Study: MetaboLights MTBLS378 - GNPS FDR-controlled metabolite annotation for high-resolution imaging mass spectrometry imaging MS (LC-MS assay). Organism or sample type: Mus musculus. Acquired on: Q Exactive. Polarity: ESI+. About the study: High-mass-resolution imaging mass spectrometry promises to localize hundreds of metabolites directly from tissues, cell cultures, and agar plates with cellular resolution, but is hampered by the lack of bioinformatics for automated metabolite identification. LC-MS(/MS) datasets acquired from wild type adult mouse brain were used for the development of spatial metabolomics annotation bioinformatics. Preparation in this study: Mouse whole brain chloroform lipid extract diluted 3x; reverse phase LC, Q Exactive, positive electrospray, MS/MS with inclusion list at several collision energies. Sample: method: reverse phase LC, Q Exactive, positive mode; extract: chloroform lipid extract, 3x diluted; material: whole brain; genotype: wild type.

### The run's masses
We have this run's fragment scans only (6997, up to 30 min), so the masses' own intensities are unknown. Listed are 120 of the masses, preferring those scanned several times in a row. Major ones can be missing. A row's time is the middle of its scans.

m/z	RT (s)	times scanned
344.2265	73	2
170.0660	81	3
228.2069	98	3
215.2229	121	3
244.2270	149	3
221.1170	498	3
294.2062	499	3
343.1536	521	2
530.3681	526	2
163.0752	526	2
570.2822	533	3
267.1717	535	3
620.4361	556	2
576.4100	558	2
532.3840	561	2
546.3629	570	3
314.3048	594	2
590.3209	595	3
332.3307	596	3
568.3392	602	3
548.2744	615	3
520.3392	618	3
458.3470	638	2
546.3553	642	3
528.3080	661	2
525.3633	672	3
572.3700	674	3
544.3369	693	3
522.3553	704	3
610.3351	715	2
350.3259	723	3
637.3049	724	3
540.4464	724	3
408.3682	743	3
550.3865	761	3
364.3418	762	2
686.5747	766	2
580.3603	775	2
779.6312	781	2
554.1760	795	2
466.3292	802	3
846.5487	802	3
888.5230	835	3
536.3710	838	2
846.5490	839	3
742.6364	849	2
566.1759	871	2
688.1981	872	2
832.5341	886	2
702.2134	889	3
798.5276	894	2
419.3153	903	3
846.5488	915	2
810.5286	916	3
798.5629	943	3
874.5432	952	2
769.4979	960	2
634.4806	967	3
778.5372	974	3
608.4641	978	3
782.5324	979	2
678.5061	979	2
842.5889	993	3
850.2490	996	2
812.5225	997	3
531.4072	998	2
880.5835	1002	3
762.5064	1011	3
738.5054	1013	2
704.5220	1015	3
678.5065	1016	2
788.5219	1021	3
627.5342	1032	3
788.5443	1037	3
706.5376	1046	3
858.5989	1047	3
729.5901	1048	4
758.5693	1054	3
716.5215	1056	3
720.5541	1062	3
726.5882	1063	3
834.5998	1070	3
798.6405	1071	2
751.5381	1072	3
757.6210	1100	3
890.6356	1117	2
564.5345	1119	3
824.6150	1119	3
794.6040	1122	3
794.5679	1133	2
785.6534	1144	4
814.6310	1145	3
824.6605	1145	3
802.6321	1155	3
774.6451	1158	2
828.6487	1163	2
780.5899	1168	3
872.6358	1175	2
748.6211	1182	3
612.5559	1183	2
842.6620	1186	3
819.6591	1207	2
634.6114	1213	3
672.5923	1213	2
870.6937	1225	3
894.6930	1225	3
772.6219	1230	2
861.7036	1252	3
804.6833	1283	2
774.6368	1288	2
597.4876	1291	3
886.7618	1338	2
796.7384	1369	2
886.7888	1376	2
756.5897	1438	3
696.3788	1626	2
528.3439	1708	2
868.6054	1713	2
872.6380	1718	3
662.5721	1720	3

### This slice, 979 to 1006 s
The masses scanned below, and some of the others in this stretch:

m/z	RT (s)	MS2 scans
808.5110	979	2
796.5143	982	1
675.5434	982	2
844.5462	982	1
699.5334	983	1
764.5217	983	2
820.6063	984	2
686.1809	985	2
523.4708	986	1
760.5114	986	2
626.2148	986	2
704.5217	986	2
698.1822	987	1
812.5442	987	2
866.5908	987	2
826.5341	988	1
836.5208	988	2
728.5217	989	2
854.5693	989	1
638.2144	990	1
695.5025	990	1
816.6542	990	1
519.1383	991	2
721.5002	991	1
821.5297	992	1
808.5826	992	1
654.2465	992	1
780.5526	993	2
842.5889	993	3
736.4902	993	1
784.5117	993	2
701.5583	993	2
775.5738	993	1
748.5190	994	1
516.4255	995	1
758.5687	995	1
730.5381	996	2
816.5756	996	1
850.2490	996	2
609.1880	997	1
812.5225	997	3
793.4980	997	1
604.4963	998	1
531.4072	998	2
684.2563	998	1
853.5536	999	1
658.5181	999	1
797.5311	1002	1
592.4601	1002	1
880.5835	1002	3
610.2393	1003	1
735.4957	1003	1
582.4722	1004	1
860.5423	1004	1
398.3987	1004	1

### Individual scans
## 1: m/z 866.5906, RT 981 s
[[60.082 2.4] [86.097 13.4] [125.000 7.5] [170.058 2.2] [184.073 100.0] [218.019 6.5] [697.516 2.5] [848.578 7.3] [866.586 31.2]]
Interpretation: Tentatively the lipid PC 40:6;O2 (C48H84NO10P, [M+H]+). Confidence 0.68.
Peaks:
m/z 86.097 C5H12N+
m/z 125.000 C2H6O4P+
m/z 866.586 C48H85NO10P+ (precursor)

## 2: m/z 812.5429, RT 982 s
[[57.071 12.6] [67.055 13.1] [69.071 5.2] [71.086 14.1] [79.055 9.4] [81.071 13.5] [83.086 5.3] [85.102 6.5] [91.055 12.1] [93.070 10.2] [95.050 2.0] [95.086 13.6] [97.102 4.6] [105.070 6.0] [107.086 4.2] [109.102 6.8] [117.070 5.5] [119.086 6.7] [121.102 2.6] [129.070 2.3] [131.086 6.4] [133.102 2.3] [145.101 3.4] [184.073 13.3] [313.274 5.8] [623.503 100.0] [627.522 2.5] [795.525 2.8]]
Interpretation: [M+NH4]+ of PG 38:6, C44H75O10P (rule-based lipid annotation). Sum composition; the individual chains are not resolved.
Peaks:
m/z 57.071 C4H9+
m/z 67.055 C5H7+
m/z 69.071 C5H9+
m/z 71.086 C5H11+
m/z 79.055 C6H7+
m/z 81.071 C6H9+
m/z 83.086 C6H11+
m/z 85.102 C6H13+
m/z 91.055 C7H7+
m/z 93.070 C7H9+
m/z 95.086 C7H11+
m/z 97.102 C7H13+
m/z 105.070 C8H9+
m/z 107.086 C8H11+
m/z 109.102 C8H13+
m/z 117.070 C9H9+
m/z 119.086 C9H11+
m/z 131.086 C10H11+
m/z 313.274 C19H37O3+

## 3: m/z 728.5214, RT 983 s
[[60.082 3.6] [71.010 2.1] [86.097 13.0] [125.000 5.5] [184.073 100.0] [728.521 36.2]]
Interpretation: [M+H]+ of PC 32:3, C40H74NO8P (rule-based lipid annotation). Only the total of carbons and double bonds is known.
Peaks:
m/z 86.097 C5H12N+
m/z 125.000 C2H6O4P+
m/z 728.521 C40H75NO8P+ (precursor)

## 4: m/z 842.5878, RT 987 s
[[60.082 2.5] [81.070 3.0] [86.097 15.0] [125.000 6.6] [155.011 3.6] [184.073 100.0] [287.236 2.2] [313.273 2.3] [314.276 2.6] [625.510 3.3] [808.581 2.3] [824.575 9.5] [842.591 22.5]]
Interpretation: Tentatively the lipid PC 38:4;O2 (C46H84NO10P, [M+H]+). Confidence 0.66.
Peaks:
m/z 86.097 C5H12N+
m/z 125.000 C2H6O4P+
m/z 842.591 C46H85NO10P+ (precursor)

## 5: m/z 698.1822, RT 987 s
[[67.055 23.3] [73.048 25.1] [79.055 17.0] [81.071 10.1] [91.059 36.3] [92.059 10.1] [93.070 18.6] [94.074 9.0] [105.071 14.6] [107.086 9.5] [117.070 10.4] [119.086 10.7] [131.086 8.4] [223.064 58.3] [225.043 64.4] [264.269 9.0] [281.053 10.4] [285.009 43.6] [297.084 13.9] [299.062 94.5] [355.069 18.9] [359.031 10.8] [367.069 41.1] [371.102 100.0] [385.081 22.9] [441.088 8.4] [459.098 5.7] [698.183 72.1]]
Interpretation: Small ions: 131.086 C10H11+, 119.086 C9H11+, 117.070 C9H9+, 107.086 C8H11+, 105.071 C8H9+, 93.070 C7H9+, 81.071 C6H9+, 79.055 C6H7+, 67.055 C5H7+. No confident formula. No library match.

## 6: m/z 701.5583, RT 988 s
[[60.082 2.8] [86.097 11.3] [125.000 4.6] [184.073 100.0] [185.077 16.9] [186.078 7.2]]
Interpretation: Fragments are those of a sphingomyelin. Mass fits SM 34:2;O2, C39H77N2O6P, as [M+H]+. Sum composition; the individual chains are not resolved.
Peaks:
m/z 86.097 C5H12N+
m/z 125.000 C2H6O4P+

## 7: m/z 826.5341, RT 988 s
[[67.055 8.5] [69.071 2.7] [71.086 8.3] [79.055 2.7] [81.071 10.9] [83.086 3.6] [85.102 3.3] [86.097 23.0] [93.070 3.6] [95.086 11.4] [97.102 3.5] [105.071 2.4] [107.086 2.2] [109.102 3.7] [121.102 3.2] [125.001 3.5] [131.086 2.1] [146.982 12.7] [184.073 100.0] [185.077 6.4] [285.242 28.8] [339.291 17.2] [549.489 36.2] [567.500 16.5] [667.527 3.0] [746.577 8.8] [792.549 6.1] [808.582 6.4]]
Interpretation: Ion formula probably C46H78NNaO8P+. Confidence 0.87. Class: Glycerophospholipids. A better scan would help confirm this.
Peaks:
m/z 67.055 C5H7+
m/z 71.086 C5H11+
m/z 81.071 C6H9+
m/z 86.097 C5H12N+
m/z 95.086 C7H11+
m/z 146.982 C2H5NaO4P+
m/z 285.242 C17H33O3+
m/z 339.291 C21H39O3+

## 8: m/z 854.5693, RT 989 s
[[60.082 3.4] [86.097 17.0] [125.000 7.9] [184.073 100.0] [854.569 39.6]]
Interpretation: Ion formula probably C48H82NNaO8P+. Confidence 0.88. Class: Glycerophospholipids. Another ion of the same compound would help confirm this.
Peaks:
m/z 86.097 C5H12N+
m/z 854.569 C48H82NNaO8P+ (precursor)

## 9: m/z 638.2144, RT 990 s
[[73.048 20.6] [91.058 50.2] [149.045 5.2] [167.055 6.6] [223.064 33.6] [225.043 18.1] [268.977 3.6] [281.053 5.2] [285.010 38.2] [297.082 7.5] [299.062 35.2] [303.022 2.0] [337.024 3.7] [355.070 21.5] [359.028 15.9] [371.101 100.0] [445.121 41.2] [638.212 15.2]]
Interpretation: Likely siloxane background ion. A better scan would help confirm this. Confidence 0.93.

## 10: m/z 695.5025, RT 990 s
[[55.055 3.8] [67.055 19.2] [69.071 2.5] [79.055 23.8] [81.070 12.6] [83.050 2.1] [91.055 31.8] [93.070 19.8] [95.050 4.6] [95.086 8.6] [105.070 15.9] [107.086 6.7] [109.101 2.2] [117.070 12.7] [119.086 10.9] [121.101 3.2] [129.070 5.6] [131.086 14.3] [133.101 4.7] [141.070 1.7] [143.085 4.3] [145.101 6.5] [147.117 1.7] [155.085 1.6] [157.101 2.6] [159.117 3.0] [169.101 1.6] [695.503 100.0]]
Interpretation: Tentative formulas, best first: C47H67O4+, score 0.57. If right, neutral C47H66O4, [M+H]+. If C47H67O4+: peaks explained: 169.101 C13H13+, 159.117 C12H15+, 157.101 C12H13+, 155.085 C12H11+, 147.117 C11H15+, 145.101 C11H13+, 143.085 C11H11+, 141.070 C11H9+, 133.101 C10H13+, 131.086 C10H11+, 129.070 C10H9+, 121.101 C9H13+, 119.086 C9H11+, 117.070 C9H9+, 109.101 C8H13+, 107.086 C8H11+, 105.070 C8H9+, 95.086 C7H11+, 95.050 C6H7O+, 93.070 C7H9+, 91.055 C7H7+, 83.050 C5H7O+, 81.070 C6H9+, 79.055 C6H7+, 69.071 C5H9+, 67.055 C5H7+, 55.055 C4H7+. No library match.

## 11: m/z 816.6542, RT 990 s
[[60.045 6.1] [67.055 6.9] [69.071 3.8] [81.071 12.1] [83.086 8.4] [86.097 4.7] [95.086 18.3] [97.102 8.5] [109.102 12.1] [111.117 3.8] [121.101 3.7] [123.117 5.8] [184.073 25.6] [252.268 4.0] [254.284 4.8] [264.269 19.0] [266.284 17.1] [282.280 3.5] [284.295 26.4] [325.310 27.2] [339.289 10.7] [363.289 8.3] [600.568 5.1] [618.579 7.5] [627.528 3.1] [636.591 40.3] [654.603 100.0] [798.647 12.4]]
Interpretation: Probably HexCer 40:1;O4, C46H89NO10, as [M+H]+. Confidence 0.89.
Peaks:
m/z 60.045 C2H6NO+
m/z 67.055 C5H7+
m/z 81.071 C6H9+
m/z 83.086 C6H11+
m/z 86.097 C5H12N+
m/z 95.086 C7H11+
m/z 97.102 C7H13+
m/z 109.102 C8H13+
m/z 123.117 C9H15+
m/z 264.269 C18H34N+
m/z 266.284 C18H36N+
m/z 654.603 C40H80NO5+
m/z 798.647 C46H88NO9+ (loss of H2O)

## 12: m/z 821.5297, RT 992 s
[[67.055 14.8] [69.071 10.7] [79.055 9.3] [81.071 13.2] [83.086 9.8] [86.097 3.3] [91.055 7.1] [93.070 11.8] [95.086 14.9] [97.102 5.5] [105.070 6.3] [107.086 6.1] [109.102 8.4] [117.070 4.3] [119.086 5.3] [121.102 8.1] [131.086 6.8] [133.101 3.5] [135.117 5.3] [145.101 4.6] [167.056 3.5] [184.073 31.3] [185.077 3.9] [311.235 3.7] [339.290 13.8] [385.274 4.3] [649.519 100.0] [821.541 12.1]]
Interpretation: Small ions: 135.117 C10H15+, 131.086 C10H11+, 121.102 C9H13+, 119.086 C9H11+, 109.102 C8H13+, 107.086 C8H11+, 105.070 C8H9+, 97.102 C7H13+, 95.086 C7H11+, 93.070 C7H9+, 91.055 C7H7+, 83.086 C6H11+, 81.071 C6H9+, 79.055 C6H7+, 69.071 C5H9+, 67.055 C5H7+. No confident formula. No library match.

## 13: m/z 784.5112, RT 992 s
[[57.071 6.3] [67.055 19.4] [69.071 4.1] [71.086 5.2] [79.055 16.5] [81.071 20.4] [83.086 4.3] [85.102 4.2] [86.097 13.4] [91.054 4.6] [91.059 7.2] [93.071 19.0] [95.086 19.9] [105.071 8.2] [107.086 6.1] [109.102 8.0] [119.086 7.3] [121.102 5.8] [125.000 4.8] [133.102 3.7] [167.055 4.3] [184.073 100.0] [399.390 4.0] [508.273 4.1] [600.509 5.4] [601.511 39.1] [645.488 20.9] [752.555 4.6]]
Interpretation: C42H75NO10P+; most likely C42H74NO10P as [M+H]+. No structure assigned. Confidence 0.77. Class: Glycerophospholipids.
Peaks:
m/z 57.071 C4H9+
m/z 67.055 C5H7+
m/z 69.071 C5H9+
m/z 71.086 C5H11+
m/z 79.055 C6H7+
m/z 81.071 C6H9+
m/z 83.086 C6H11+
m/z 85.102 C6H13+
m/z 86.097 C5H12N+
m/z 91.054 C7H7+
m/z 93.071 C7H9+
m/z 95.086 C7H11+
m/z 105.071 C8H9+
m/z 107.086 C8H11+
m/z 109.102 C8H13+
m/z 119.086 C9H11+
m/z 121.102 C9H13+
m/z 125.000 C2H6O4P+
m/z 167.055 C5H11O6+
m/z 645.488 C36H70O7P+

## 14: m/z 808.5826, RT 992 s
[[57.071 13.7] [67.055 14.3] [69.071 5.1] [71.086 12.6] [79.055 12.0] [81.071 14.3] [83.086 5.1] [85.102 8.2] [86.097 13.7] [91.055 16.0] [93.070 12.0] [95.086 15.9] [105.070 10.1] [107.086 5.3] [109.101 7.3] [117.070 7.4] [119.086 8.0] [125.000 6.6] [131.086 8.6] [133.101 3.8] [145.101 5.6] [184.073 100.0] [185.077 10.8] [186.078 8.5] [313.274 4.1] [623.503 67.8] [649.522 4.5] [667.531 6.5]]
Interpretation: Fragments are those of a phosphatidylcholine. Mass fits PC 38:5, C46H82NO8P, as [M+H]+.
Peaks:
m/z 57.071 C4H9+
m/z 67.055 C5H7+
m/z 69.071 C5H9+
m/z 71.086 C5H11+
m/z 79.055 C6H7+
m/z 81.071 C6H9+
m/z 83.086 C6H11+
m/z 85.102 C6H13+
m/z 86.097 C5H12N+
m/z 91.055 C7H7+
m/z 93.070 C7H9+
m/z 95.086 C7H11+
m/z 105.070 C8H9+
m/z 107.086 C8H11+
m/z 109.101 C8H13+
m/z 117.070 C9H9+
m/z 119.086 C9H11+
m/z 125.000 C2H6O4P+
m/z 131.086 C10H11+
m/z 145.101 C11H13+
m/z 649.522 C43H69O4+

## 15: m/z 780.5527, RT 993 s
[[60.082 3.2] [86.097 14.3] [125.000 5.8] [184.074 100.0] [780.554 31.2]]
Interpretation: The ion is C42H80NNaO8P+. Confidence 0.91. Class: Glycerophospholipids. Another ion of the same compound would help confirm this.
Peaks:
m/z 86.097 C5H12N+
m/z 780.554 C42H80NNaO8P+ (precursor)

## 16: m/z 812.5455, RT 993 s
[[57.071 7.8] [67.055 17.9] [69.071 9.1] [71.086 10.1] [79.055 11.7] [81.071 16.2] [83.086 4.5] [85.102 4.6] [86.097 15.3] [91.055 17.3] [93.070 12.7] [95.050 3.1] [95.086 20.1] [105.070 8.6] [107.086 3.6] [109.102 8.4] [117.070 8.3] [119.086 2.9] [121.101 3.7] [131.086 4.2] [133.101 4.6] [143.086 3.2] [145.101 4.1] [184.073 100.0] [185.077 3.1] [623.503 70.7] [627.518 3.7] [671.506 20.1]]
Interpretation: The ion is C44H79NO10P+. Confidence 0.98. Class: Glycerophospholipids.
Peaks:
m/z 57.071 C4H9+
m/z 67.055 C5H7+
m/z 69.071 C5H9+
m/z 71.086 C5H11+
m/z 79.055 C6H7+
m/z 81.071 C6H9+
m/z 83.086 C6H11+
m/z 85.102 C6H13+
m/z 91.055 C7H7+
m/z 93.070 C7H9+
m/z 95.086 C7H11+
m/z 105.070 C8H9+
m/z 109.102 C8H13+
m/z 117.070 C9H9+
m/z 131.086 C10H11+
m/z 133.101 C10H13+
m/z 145.101 C11H13+
m/z 623.503 C34H72O7P+
m/z 671.506 C38H72O7P+

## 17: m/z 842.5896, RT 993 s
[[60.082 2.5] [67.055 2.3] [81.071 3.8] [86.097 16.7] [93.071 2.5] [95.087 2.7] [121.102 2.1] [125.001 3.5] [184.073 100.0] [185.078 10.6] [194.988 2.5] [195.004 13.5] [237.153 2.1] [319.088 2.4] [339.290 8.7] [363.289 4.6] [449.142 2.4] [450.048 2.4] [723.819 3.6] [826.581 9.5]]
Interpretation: Tentatively the lipid PC 38:4;O2 (C46H84NO10P, [M+H]+). Confidence 0.65.
Peaks:
m/z 86.097 C5H12N+
m/z 339.290 C21H39O3+
m/z 363.289 C23H39O3+

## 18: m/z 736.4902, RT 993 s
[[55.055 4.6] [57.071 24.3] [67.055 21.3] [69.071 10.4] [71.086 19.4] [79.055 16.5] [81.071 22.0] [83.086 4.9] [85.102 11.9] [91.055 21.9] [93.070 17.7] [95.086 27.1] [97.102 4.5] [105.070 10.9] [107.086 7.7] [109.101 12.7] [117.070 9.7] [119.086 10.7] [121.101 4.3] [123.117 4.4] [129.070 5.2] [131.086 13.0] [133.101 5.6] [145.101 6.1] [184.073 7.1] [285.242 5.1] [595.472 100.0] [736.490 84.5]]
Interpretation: The ion is C41H71NO8P+. Confidence 1.00. Class: Glycerophospholipids.
Peaks:
m/z 55.055 C4H7+
m/z 57.071 C4H9+
m/z 67.055 C5H7+
m/z 69.071 C5H9+
m/z 71.086 C5H11+
m/z 79.055 C6H7+
m/z 81.071 C6H9+
m/z 83.086 C6H11+
m/z 85.102 C6H13+
m/z 91.055 C7H7+
m/z 93.070 C7H9+
m/z 95.086 C7H11+
m/z 97.102 C7H13+
m/z 105.070 C8H9+
m/z 107.086 C8H11+
m/z 109.101 C8H13+
m/z 117.070 C9H9+
m/z 119.086 C9H11+
m/z 121.101 C9H13+
m/z 123.117 C9H15+
m/z 129.070 C10H9+
m/z 131.086 C10H11+
m/z 133.101 C10H13+
m/z 145.101 C11H13+
m/z 736.490 C41H71NO8P+ (precursor)

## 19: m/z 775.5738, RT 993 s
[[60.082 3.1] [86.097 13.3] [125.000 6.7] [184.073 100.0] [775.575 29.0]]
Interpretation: C45H80N2O6P+; most likely C45H79N2O6P as [M+H]+. No structure assigned. Confidence 0.87.
Peaks:
m/z 86.097 C5H12N+
m/z 125.000 C2H6O4P+
m/z 775.575 C45H80N2O6P+ (precursor)

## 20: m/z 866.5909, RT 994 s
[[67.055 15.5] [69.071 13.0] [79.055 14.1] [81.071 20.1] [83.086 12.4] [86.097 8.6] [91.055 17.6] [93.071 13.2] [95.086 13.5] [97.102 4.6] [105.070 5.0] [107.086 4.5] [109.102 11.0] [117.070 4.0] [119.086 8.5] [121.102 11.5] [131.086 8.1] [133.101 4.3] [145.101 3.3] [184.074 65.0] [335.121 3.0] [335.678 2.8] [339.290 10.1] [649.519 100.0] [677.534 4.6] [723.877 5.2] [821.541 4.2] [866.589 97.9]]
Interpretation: Small ions: 131.086 C10H11+, 121.102 C9H13+, 119.086 C9H11+, 109.102 C8H13+, 105.070 C8H9+, 95.086 C7H11+, 93.071 C7H9+, 91.055 C7H7+, 86.097 C5H12N+, 83.086 C6H11+, 81.071 C6H9+, 79.055 C6H7+, 69.071 C5H9+, 67.055 C5H7+. No confident formula. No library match.

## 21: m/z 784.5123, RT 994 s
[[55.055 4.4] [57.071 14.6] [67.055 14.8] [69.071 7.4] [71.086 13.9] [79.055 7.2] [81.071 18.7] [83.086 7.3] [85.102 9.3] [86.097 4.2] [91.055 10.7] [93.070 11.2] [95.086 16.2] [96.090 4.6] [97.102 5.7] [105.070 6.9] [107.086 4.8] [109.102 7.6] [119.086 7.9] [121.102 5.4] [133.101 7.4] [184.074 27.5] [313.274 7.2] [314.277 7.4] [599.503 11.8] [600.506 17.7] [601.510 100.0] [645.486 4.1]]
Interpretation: C42H75NO10P+; most likely C42H74NO10P as [M+H]+. No structure assigned. Confidence 0.76. Class: Glycerophospholipids.
Peaks:
m/z 55.055 C4H7+
m/z 57.071 C4H9+
m/z 67.055 C5H7+
m/z 69.071 C5H9+
m/z 71.086 C5H11+
m/z 79.055 C6H7+
m/z 81.071 C6H9+
m/z 83.086 C6H11+
m/z 85.102 C6H13+
m/z 86.097 C5H12N+
m/z 91.055 C7H7+
m/z 93.070 C7H9+
m/z 95.086 C7H11+
m/z 97.102 C7H13+
m/z 105.070 C8H9+
m/z 107.086 C8H11+
m/z 109.102 C8H13+
m/z 119.086 C9H11+
m/z 121.102 C9H13+
m/z 133.101 C10H13+
m/z 313.274 C19H37O3+
m/z 599.503 C39H67O4+
m/z 601.510 C38H67NO4+•
m/z 645.486 C36H70O7P+

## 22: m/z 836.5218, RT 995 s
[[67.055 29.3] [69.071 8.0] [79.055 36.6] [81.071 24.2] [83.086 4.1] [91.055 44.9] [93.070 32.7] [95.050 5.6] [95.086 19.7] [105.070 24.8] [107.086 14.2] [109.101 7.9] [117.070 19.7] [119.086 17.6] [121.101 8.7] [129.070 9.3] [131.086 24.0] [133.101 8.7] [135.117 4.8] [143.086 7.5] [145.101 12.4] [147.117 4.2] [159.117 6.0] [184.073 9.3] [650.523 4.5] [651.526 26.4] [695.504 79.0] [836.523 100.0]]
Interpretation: The ion is C49H75NO8P+. Confidence 1.00. Class: Glycerophospholipids.
Peaks:
m/z 67.055 C5H7+
m/z 69.071 C5H9+
m/z 79.055 C6H7+
m/z 81.071 C6H9+
m/z 83.086 C6H11+
m/z 91.055 C7H7+
m/z 93.070 C7H9+
m/z 95.050 C6H7O+
m/z 95.086 C7H11+
m/z 105.070 C8H9+
m/z 107.086 C8H11+
m/z 109.101 C8H13+
m/z 117.070 C9H9+
m/z 119.086 C9H11+
m/z 121.101 C9H13+
m/z 129.070 C10H9+
m/z 131.086 C10H11+
m/z 133.101 C10H13+
m/z 135.117 C10H15+
m/z 143.086 C11H11+
m/z 145.101 C11H13+
m/z 147.117 C11H15+
m/z 159.117 C12H15+
m/z 651.526 C42H69NO4+•
m/z 836.523 C49H75NO8P+ (precursor)

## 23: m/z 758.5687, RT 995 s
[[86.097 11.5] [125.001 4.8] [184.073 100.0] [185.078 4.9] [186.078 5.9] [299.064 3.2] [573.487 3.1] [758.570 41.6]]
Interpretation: Fragments are those of a phosphatidylcholine. Mass fits PC 34:2, C42H80NO8P, as [M+H]+. Only the total of carbons and double bonds is known.
Peaks:
m/z 86.097 C5H12N+
m/z 125.001 C2H6O4P+
m/z 758.570 C42H81NO8P+ (precursor)

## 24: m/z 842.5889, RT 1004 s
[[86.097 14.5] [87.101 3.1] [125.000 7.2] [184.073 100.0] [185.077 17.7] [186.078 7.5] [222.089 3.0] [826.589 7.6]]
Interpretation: Tentatively the lipid PC 38:4;O2 (C46H84NO10P, [M+H]+). Confidence 0.67.
Peaks:
m/z 86.097 C5H12N+
m/z 125.000 C2H6O4P+

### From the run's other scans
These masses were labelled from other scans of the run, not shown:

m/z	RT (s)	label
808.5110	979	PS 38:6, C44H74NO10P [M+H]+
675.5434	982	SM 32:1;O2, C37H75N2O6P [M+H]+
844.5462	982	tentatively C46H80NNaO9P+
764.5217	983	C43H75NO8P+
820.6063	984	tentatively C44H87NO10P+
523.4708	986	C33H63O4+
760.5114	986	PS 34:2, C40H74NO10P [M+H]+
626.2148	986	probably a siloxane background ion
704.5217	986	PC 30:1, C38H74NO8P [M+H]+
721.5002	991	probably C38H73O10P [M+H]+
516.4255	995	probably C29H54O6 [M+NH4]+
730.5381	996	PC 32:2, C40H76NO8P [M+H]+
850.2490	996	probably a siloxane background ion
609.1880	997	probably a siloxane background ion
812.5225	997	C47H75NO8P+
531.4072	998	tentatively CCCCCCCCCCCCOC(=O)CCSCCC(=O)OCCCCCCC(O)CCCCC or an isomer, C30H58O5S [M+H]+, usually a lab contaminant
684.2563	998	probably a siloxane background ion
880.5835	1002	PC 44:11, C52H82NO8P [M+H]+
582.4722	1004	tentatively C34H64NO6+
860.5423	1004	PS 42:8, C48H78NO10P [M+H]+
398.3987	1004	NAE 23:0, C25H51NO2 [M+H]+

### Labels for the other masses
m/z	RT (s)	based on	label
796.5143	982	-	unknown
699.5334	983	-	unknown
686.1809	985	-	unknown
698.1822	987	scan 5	unknown
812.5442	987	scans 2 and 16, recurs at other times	PG 38:6 or its isomer BMP, C44H75O10P [M+NH4]+ (perhaps background, or a peak's tail)
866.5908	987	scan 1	tentatively PC 40:6;O2, C48H84NO10P [M+H]+
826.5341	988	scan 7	tentatively C46H78NNaO8P+
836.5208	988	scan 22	C49H75NO8P+
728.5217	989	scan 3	PC 32:3, C40H74NO8P [M+H]+
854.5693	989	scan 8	tentatively C48H82NNaO8P+
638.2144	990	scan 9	probably a siloxane background ion
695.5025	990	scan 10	unknown
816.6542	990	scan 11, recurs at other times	likely HexCer 40:1;O4, C46H89NO10 [M+H]+ (perhaps background, or a peak's tail)
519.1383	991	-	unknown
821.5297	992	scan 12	unknown
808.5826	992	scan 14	PC 38:5, C46H82NO8P [M+H]+
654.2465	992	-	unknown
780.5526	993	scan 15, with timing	probably [M+Na]+ of the molecule that gives 758.5687 (PC 34:2)
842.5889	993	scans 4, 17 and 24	tentatively PC 38:4;O2, C46H84NO10P [M+H]+
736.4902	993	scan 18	C41H71NO8P+
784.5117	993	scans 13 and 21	probably C42H74NO10P [M+H]+
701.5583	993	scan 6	SM 34:2;O2, C39H77N2O6P [M+H]+
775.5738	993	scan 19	probably C45H79N2O6P [M+H]+
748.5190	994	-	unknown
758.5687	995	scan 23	PC 34:2, C42H80NO8P [M+H]+
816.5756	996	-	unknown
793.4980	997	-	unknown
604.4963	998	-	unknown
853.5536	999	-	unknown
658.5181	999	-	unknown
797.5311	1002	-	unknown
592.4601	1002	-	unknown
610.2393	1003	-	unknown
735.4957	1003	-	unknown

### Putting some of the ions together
- At 995 s, 2 masses probably come from one molecule, PC 34:2 (C42H80NO8P): 758.5687 [M+H]+ and 780.5526 [M+Na]+.